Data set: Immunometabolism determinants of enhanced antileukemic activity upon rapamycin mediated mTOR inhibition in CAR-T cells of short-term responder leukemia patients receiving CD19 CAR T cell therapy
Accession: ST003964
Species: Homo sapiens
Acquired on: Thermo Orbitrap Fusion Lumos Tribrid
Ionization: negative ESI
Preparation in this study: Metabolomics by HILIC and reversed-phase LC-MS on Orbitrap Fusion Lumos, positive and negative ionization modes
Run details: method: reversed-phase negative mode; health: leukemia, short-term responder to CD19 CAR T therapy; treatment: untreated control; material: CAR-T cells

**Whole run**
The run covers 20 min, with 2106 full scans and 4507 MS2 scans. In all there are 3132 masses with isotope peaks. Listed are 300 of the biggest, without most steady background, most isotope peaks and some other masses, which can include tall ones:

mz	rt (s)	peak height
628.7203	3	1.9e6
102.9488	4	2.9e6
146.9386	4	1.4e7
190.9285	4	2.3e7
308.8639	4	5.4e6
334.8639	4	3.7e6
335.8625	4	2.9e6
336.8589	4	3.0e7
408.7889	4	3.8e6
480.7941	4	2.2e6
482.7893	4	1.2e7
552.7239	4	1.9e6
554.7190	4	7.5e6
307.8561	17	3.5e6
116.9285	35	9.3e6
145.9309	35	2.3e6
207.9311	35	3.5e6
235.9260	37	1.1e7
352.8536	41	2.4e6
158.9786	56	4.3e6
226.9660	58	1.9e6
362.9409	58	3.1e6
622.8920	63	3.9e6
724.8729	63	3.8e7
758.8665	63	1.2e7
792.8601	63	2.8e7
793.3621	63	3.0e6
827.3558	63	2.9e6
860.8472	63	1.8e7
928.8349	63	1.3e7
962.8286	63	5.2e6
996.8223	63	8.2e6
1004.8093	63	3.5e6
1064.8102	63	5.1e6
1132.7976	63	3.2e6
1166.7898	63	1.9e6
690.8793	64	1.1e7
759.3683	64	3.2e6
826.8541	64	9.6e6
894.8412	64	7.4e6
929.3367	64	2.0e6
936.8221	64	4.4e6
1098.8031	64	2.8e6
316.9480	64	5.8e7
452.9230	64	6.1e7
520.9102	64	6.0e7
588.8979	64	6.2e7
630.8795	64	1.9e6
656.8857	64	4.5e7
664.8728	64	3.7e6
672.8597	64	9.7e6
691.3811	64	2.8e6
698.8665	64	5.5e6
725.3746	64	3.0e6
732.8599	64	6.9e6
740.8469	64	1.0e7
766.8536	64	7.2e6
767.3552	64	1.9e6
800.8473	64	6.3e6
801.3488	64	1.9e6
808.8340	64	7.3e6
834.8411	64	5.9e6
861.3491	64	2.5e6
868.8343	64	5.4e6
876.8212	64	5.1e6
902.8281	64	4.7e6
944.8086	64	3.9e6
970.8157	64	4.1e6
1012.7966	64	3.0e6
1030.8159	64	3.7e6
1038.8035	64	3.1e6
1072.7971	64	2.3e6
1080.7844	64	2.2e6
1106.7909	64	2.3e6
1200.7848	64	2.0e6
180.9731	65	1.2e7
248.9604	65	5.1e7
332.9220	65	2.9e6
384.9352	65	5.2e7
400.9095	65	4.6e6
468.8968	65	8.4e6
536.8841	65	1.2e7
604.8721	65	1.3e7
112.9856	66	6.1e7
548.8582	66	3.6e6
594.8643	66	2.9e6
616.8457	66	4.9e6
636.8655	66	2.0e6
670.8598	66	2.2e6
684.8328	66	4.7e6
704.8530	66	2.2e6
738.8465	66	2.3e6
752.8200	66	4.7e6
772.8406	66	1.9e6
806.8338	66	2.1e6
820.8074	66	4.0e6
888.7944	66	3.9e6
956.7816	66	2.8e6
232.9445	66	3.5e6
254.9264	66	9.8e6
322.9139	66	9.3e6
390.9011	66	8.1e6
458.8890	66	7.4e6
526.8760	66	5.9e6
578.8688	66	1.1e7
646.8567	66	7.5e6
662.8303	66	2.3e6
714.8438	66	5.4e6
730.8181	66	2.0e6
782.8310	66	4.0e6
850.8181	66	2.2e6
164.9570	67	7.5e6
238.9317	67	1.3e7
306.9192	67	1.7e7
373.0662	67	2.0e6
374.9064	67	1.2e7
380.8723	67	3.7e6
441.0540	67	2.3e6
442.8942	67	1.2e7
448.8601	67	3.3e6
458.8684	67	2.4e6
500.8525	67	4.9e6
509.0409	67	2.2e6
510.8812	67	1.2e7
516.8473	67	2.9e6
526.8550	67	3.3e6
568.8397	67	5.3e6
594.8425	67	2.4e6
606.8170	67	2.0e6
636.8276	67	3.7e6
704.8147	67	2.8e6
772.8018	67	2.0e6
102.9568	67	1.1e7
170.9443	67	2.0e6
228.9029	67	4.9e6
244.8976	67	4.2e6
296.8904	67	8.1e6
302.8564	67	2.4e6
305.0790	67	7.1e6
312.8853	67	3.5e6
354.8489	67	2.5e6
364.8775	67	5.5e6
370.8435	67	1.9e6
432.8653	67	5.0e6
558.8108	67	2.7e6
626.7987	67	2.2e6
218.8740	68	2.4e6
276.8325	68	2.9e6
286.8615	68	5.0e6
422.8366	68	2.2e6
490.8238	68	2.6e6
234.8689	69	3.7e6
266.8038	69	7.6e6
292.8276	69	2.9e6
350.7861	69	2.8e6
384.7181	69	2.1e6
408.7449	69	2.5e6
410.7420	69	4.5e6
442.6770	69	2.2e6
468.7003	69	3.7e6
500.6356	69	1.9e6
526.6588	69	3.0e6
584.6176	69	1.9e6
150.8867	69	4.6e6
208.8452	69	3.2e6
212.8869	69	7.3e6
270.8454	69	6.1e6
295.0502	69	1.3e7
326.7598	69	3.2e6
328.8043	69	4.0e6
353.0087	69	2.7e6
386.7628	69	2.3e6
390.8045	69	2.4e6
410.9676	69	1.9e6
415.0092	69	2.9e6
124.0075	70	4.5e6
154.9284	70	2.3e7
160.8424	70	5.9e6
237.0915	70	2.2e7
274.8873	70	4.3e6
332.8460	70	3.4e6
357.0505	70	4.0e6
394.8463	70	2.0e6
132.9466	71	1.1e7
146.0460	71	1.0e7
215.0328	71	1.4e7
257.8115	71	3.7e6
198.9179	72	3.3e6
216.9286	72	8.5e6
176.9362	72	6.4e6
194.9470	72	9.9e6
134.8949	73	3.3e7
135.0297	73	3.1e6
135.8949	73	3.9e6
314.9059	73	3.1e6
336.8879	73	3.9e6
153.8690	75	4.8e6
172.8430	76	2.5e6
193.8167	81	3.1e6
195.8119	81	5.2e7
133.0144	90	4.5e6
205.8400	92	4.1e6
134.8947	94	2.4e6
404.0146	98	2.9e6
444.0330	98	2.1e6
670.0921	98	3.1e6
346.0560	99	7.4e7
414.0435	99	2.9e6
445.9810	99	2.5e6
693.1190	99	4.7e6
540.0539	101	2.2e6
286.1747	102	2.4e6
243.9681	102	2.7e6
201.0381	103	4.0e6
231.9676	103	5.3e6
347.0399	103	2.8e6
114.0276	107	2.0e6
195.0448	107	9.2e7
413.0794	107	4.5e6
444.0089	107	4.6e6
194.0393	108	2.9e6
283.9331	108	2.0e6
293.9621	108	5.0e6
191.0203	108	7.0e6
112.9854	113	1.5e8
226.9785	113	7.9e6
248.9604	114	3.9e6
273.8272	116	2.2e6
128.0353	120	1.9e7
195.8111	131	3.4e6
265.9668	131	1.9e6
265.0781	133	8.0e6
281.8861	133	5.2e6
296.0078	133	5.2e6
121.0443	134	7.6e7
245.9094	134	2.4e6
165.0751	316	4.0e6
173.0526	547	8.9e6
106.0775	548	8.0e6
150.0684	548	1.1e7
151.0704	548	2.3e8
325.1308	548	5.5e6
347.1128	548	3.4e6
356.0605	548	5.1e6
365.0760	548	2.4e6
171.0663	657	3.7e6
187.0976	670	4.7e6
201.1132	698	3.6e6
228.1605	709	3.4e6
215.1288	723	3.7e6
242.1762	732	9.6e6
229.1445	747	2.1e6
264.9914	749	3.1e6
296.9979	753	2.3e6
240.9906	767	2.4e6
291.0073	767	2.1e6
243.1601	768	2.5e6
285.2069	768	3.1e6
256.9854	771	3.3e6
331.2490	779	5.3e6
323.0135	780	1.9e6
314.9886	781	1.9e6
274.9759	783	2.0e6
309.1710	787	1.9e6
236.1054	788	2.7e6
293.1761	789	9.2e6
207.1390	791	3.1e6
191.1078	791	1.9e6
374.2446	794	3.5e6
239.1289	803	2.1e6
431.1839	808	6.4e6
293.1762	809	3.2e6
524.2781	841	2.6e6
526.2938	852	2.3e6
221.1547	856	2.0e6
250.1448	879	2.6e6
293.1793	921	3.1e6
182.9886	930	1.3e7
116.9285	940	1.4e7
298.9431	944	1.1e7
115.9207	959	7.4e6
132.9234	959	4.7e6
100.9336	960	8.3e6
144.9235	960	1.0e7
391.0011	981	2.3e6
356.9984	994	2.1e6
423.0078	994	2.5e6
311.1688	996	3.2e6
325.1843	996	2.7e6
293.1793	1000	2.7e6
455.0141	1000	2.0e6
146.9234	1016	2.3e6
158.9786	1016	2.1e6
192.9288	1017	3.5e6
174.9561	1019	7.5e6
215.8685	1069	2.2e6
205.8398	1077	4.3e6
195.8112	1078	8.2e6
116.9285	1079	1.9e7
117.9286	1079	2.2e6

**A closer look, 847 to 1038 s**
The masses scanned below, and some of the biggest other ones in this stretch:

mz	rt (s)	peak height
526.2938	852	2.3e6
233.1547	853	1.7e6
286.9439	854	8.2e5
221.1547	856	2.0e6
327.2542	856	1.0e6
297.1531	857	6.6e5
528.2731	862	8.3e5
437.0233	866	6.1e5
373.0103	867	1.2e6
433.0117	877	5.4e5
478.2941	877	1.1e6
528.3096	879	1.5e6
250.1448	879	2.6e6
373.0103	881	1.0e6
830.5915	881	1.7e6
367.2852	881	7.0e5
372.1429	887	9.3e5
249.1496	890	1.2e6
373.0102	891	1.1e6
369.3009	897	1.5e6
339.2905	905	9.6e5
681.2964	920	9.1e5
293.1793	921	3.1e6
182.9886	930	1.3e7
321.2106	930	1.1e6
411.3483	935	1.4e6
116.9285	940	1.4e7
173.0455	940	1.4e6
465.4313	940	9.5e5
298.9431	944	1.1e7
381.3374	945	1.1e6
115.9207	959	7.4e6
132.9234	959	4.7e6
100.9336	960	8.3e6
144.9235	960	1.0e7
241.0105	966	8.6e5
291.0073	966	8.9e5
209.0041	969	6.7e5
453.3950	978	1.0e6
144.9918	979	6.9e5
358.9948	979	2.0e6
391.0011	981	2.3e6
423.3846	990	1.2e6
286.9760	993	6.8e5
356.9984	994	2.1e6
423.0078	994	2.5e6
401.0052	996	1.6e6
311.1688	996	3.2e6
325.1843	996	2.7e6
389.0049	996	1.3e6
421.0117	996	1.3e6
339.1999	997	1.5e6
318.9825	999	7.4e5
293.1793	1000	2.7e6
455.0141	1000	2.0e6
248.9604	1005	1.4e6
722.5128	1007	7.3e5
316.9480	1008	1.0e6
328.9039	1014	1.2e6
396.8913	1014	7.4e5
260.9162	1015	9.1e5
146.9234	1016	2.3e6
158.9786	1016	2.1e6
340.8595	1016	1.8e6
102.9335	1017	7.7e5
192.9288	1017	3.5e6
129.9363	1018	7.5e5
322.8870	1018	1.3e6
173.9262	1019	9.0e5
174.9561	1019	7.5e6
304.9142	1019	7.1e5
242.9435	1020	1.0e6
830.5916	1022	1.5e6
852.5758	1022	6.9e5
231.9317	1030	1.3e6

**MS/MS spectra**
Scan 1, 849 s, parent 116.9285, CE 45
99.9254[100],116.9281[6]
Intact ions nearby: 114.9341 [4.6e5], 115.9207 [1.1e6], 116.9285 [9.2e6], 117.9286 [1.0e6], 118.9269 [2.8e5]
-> Reads as inorganic or metal-containing ion. This scan alone may not settle the call.

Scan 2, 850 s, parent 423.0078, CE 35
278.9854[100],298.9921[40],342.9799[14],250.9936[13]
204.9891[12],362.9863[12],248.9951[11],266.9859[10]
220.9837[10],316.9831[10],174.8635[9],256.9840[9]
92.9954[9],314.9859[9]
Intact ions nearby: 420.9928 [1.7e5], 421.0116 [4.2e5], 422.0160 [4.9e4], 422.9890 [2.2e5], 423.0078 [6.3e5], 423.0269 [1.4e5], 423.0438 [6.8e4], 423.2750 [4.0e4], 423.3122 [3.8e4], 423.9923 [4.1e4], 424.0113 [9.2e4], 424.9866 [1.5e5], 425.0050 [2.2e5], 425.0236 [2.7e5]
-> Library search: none. Formula: undetermined. Precursor loses C2H4O2 to 362.9863.

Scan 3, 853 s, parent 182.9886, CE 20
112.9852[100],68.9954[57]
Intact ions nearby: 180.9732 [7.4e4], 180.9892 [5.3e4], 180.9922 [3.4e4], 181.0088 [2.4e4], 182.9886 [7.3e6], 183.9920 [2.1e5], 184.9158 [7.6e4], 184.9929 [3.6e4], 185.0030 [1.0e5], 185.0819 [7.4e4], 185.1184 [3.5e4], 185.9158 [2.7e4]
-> The ion is C3HF6O2-.
Assigned peaks:
68.9954: CF3- (C2HF3O2 lost)
112.9852: C2F3O2- (CHF3 lost)

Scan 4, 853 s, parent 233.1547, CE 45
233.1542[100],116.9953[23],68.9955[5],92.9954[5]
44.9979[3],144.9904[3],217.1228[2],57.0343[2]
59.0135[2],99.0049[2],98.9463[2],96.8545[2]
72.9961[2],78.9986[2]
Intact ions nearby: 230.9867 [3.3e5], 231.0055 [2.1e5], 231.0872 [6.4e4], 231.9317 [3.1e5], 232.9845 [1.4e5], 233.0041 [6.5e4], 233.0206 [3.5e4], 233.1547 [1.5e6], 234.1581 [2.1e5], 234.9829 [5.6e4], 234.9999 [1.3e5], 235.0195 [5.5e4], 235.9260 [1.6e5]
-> The ion is C15H21O2-.

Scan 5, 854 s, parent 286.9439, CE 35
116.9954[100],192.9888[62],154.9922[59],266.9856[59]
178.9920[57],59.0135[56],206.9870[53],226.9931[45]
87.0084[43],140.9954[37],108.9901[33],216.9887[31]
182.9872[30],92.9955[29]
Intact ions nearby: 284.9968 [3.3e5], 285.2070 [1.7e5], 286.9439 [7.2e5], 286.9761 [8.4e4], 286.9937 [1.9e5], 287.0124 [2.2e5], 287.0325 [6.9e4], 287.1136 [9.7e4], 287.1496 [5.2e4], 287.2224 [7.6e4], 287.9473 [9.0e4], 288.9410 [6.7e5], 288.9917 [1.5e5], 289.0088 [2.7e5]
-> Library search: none. Formula: undetermined. Precursor loses SO3 to 206.9870. The spectrum may be mixed.

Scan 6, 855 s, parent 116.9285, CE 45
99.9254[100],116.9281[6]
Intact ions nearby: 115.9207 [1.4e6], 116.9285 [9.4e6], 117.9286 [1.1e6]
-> Reads as inorganic or metal-containing ion. This scan alone may not settle the call.

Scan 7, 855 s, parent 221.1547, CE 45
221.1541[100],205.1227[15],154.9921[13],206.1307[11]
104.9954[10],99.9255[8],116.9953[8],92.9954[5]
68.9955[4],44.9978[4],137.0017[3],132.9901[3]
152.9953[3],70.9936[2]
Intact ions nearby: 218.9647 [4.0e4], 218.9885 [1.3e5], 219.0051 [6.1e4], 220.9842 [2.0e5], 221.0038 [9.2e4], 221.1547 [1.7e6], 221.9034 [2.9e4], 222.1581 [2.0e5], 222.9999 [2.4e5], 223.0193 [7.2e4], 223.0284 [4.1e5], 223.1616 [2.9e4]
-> C14H21O2-; most likely C14H22O2 as [M-H]-. No structure assigned.

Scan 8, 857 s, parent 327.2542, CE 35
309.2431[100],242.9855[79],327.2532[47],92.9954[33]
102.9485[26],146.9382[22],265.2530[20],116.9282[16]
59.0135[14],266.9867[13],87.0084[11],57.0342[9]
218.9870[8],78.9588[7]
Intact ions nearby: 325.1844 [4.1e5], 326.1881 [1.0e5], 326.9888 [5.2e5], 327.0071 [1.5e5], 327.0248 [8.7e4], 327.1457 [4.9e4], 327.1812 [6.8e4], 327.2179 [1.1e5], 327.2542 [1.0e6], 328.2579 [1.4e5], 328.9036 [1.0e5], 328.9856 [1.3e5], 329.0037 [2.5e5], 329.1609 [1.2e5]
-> The ion is C19H35O4-.

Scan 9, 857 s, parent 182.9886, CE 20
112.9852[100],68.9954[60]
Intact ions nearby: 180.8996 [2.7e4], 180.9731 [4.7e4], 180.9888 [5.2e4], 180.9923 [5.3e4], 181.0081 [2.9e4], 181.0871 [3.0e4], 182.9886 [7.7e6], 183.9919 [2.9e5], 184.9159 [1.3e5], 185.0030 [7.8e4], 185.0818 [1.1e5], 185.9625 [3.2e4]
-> The ion is C3HF6O2-. Class: Organooxygen compounds.
Assigned peaks:
68.9954: CF3- (C2HF3O2 lost)
112.9852: C2F3O2- (CHF3 lost)

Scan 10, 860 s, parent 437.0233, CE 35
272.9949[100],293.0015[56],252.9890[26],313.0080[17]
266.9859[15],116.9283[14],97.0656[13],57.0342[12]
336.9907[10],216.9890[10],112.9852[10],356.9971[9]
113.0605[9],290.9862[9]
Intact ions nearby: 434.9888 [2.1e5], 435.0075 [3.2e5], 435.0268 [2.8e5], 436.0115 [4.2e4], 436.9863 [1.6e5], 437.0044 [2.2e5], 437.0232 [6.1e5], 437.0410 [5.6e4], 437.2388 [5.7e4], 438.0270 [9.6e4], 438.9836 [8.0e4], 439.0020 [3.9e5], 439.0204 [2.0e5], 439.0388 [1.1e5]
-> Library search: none. Formula: undetermined.

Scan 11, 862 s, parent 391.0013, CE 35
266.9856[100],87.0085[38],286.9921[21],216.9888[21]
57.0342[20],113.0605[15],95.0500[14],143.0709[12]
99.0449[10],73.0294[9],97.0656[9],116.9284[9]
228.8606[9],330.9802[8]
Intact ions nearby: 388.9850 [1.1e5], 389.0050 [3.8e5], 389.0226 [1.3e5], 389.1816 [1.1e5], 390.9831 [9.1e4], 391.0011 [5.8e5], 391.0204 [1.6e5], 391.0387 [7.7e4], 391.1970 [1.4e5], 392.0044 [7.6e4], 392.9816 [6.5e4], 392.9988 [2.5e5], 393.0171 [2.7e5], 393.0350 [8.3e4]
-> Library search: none. Formula: undetermined.

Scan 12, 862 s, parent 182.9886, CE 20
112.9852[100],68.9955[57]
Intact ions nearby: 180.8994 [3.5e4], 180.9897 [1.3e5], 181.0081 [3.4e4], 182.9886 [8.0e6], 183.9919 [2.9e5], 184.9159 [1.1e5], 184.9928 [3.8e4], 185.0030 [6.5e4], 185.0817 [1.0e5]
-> The ion is C3HF6O2-.
Assigned peaks:
68.9955: CF3- (C2HF3O2 lost)
112.9852: C2F3O2- (CHF3 lost)

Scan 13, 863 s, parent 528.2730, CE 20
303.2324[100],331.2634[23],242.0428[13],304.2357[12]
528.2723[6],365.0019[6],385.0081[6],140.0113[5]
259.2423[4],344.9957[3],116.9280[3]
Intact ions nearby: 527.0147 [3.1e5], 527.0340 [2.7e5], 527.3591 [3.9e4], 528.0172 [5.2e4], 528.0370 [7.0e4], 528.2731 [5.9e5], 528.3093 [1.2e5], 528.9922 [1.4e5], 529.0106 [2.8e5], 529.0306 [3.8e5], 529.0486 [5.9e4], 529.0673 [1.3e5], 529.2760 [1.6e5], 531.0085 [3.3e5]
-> C26H43NO8P-; most likely C26H44NO8P as [M-H]-. No structure assigned. The spectrum may be mixed.
Assigned peaks:
140.0113: C2H7NO4P-
242.0428: C6H13NO7P-
303.2324: C20H31O2-
331.2634: C22H35O2- (C4H8NO6P lost)
528.2723: C26H43NO8P- (precursor)

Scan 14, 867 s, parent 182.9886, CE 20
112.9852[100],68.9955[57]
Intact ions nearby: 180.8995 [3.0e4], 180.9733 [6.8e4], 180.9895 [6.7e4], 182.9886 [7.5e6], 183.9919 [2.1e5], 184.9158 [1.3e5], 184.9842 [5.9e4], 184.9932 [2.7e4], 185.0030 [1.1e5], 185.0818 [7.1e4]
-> The ion is C3HF6O2-.
Assigned peaks:
68.9955: CF3- (C2HF3O2 lost)
112.9852: C2F3O2- (CHF3 lost)

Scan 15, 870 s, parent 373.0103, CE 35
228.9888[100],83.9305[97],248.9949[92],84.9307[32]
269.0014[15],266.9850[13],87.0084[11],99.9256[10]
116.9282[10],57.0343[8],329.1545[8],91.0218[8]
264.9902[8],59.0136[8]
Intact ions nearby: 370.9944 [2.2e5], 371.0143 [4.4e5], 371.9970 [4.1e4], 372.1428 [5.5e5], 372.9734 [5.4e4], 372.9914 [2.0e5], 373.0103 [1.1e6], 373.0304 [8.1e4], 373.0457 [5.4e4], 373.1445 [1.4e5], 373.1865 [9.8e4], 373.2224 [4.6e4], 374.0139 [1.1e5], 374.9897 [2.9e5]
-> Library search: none. Formula: undetermined.

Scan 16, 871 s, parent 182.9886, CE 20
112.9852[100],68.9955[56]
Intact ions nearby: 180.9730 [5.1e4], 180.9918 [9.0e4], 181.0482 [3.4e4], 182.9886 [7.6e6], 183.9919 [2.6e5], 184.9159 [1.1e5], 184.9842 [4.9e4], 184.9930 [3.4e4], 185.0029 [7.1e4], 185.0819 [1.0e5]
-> The ion is C3HF6O2-.
Assigned peaks:
68.9955: CF3- (C2HF3O2 lost)
112.9852: C2F3O2- (CHF3 lost)

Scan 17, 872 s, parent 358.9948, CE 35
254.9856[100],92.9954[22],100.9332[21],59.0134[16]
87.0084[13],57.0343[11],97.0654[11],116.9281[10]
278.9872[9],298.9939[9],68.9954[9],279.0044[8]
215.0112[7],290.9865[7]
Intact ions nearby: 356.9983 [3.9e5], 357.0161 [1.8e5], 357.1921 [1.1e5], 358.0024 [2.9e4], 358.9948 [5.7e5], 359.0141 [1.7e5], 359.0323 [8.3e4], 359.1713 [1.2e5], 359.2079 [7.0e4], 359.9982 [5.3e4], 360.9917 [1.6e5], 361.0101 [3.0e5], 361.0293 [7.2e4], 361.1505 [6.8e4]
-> Reads as inorganic or metal-containing ion. This scan alone may not settle the call.

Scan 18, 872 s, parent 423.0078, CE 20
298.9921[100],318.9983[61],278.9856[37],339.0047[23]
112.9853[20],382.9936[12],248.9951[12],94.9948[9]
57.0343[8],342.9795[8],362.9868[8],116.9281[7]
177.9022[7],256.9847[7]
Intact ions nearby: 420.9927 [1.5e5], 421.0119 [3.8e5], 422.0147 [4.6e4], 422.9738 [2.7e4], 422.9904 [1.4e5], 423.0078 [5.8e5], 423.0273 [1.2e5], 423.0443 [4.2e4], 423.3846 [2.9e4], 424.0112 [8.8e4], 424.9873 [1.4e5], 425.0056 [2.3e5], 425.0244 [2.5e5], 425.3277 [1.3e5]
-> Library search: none. Formula: undetermined.

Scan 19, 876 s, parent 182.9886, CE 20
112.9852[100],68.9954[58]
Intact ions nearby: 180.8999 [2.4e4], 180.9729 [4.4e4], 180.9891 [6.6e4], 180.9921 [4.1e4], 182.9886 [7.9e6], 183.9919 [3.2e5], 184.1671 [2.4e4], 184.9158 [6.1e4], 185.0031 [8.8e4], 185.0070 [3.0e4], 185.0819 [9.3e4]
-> The ion is C3HF6O2-.
Assigned peaks:
68.9954: CF3- (C2HF3O2 lost)
112.9852: C2F3O2- (CHF3 lost)

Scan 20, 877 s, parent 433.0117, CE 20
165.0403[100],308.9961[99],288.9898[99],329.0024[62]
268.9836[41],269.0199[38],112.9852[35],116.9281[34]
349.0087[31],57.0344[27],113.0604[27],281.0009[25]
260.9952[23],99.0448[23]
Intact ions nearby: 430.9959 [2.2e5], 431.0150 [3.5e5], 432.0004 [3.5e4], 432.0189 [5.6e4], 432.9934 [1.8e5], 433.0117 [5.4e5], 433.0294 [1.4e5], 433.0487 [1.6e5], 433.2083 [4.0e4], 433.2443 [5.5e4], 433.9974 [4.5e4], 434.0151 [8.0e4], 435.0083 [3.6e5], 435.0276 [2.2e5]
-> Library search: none. Formula: undetermined. The spectrum may be mixed.

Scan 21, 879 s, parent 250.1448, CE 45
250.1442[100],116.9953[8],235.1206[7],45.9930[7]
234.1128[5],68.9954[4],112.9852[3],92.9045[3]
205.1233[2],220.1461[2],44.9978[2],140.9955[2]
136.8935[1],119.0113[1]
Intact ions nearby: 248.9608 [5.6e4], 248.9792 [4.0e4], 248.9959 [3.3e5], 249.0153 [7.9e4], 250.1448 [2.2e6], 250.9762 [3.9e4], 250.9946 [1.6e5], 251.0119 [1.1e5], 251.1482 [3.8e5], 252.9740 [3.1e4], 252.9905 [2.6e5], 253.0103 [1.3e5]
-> The ion is C14H20NO3-.

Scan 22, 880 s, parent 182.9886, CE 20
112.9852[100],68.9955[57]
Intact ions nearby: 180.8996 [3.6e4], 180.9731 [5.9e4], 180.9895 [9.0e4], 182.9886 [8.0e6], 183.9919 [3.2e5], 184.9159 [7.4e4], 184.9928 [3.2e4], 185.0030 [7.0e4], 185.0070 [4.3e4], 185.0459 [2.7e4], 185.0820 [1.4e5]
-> The ion is C3HF6O2-.
Assigned peaks:
68.9955: CF3- (C2HF3O2 lost)
112.9852: C2F3O2- (CHF3 lost)

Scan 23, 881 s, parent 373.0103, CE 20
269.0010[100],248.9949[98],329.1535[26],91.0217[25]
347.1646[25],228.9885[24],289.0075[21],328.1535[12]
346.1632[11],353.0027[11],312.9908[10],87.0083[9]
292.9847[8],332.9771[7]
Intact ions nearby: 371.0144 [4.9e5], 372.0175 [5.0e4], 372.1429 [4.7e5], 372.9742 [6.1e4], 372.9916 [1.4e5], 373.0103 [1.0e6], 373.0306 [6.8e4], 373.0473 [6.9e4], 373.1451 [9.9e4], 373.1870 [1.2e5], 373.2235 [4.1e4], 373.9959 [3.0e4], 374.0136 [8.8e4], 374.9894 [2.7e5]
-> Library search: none. Formula: undetermined. Precursor loses HF to 353.0027.

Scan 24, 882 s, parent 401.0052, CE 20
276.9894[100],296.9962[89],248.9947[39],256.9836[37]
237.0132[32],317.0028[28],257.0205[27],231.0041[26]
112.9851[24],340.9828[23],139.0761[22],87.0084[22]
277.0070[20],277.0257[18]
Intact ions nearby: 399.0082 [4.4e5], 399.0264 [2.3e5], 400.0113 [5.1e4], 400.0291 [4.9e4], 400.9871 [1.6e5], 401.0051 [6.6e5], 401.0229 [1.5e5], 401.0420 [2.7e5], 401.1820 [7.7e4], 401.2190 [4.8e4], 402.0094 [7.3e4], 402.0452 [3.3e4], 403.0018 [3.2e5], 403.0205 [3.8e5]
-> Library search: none. Formula: undetermined. The spectrum may be mixed.

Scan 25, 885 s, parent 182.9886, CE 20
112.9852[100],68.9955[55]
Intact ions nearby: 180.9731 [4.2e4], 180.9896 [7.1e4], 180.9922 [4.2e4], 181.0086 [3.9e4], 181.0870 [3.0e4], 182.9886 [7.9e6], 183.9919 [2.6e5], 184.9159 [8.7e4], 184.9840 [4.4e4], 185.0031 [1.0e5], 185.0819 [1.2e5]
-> The ion is C3HF6O2-.
Assigned peaks:
68.9955: CF3- (C2HF3O2 lost)
112.9852: C2F3O2- (CHF3 lost)

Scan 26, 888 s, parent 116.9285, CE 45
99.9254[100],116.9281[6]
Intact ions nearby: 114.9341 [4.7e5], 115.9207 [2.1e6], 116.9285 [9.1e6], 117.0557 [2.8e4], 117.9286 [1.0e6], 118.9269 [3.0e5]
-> Reads as inorganic or metal-containing ion. This scan alone may not settle the call.

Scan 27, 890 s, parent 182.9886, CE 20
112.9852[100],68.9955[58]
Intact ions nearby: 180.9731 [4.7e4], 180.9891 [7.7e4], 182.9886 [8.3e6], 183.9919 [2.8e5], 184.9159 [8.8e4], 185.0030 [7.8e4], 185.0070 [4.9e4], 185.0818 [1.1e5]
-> The ion is C3HF6O2-. Class: Organooxygen compounds.
Assigned peaks:
68.9955: CF3- (C2HF3O2 lost)
112.9852: C2F3O2- (CHF3 lost)

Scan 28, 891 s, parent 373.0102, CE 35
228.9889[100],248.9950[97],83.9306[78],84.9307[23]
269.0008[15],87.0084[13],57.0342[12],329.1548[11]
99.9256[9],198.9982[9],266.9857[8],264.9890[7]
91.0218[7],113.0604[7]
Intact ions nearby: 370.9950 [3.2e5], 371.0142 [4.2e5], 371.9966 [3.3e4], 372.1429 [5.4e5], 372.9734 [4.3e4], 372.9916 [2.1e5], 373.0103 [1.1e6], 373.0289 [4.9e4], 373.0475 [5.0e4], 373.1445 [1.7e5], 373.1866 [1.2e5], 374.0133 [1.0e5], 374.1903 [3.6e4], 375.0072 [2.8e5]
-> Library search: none. Formula: undetermined.

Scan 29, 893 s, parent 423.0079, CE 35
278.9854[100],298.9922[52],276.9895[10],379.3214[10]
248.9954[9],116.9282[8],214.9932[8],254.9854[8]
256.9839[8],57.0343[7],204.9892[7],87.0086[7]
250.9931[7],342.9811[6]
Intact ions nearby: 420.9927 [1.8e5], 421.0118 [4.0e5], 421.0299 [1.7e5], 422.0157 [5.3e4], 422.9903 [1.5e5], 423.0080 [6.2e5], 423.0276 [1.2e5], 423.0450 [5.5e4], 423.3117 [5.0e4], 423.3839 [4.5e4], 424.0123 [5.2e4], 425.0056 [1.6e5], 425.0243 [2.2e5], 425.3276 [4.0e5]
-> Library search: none. Formula: undetermined.

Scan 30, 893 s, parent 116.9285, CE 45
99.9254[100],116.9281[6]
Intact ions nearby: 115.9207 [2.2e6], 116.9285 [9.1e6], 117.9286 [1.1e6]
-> Reads as inorganic or metal-containing ion. This scan alone may not settle the call.

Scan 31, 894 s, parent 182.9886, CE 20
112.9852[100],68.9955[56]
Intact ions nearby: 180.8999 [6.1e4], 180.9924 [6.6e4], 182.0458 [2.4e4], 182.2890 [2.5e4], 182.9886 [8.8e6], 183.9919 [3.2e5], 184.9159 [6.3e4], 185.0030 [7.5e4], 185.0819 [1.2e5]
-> The ion is C3HF6O2-.
Assigned peaks:
68.9955: CF3- (C2HF3O2 lost)
112.9852: C2F3O2- (CHF3 lost)

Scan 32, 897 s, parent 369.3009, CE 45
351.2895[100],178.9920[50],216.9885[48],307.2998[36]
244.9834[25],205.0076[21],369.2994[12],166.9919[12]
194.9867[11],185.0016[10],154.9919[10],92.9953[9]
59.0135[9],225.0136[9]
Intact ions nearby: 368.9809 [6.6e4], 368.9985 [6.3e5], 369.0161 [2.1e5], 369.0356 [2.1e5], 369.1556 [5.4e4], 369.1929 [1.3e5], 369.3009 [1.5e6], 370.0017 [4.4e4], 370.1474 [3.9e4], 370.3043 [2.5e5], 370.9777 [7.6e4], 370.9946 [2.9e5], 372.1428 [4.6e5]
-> C22H41O4-; most likely C22H42O4 as [M-H]-. No structure assigned. Much of the strong signal is not assigned to this ion.

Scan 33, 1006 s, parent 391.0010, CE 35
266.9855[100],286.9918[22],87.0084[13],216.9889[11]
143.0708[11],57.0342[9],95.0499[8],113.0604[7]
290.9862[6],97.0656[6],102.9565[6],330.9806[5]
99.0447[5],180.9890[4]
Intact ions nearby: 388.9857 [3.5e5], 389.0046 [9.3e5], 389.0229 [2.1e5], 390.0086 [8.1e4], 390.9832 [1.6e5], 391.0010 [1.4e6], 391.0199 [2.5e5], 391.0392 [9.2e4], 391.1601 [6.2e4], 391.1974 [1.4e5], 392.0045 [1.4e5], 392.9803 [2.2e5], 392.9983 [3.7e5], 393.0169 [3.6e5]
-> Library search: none. Formula: undetermined.

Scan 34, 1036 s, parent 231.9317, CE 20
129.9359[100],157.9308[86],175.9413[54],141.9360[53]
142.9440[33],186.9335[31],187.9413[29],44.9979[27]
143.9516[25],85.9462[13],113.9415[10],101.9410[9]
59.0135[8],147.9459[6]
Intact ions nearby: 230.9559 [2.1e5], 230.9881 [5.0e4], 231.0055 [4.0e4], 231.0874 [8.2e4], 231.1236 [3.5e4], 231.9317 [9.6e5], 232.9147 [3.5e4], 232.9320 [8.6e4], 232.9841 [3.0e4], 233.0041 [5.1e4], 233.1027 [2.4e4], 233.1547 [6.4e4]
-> Reads as inorganic or metal-containing ion.

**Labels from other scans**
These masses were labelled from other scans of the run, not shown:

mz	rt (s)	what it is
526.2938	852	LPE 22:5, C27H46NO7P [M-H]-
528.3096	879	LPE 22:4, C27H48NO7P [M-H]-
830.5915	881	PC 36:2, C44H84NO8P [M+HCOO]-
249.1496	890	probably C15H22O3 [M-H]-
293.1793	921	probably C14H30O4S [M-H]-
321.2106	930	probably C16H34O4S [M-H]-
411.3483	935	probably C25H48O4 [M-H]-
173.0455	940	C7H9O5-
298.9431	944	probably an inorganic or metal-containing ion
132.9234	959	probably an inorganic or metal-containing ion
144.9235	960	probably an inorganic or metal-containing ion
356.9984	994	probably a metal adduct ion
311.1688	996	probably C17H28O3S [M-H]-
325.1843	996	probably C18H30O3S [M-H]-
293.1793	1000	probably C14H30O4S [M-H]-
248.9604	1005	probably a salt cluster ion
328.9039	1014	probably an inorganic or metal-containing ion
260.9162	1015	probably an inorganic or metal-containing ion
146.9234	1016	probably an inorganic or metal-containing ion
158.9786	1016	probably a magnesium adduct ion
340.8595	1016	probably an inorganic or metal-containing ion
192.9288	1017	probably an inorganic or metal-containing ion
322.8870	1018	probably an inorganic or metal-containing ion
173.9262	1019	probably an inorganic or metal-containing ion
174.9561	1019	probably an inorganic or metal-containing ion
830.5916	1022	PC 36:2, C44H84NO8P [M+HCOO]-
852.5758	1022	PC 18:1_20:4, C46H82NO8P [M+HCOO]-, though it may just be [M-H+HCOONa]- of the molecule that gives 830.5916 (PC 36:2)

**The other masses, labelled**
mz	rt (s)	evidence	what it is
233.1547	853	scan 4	probably C15H21O2-
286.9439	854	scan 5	no label
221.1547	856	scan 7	probably C14H22O2 [M-H]-
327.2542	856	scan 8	probably C19H35O4-
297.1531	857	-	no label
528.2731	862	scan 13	probably C26H44NO8P [M-H]- (the spectrum may be mixed)
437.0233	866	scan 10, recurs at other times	no label (perhaps background, or a peak's tail)
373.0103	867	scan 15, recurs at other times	no label (perhaps background, or a peak's tail)
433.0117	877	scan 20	no label
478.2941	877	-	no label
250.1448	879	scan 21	probably C14H20NO3-
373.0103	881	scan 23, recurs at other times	no label (perhaps background, or a peak's tail)
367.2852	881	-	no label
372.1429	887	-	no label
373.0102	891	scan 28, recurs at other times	no label (perhaps background, or a peak's tail)
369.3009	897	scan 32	probably C22H42O4 [M-H]- (the spectrum may be mixed)
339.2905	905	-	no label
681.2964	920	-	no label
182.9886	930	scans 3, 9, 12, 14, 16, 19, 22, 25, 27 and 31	C3HF6O2-
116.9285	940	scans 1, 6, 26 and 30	probably an inorganic or metal-containing ion
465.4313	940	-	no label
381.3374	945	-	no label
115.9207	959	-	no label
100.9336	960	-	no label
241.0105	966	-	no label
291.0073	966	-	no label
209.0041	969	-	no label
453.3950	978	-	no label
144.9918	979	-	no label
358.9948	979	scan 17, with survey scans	probably an isotope peak of 356.9984
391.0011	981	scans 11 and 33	no label
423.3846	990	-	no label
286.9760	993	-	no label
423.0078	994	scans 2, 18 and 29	no label
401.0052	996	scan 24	no label
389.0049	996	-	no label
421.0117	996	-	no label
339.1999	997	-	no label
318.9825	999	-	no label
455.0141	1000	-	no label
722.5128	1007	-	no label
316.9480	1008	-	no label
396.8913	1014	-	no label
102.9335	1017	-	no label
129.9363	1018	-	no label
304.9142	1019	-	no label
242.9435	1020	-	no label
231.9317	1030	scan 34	probably an inorganic or metal-containing ion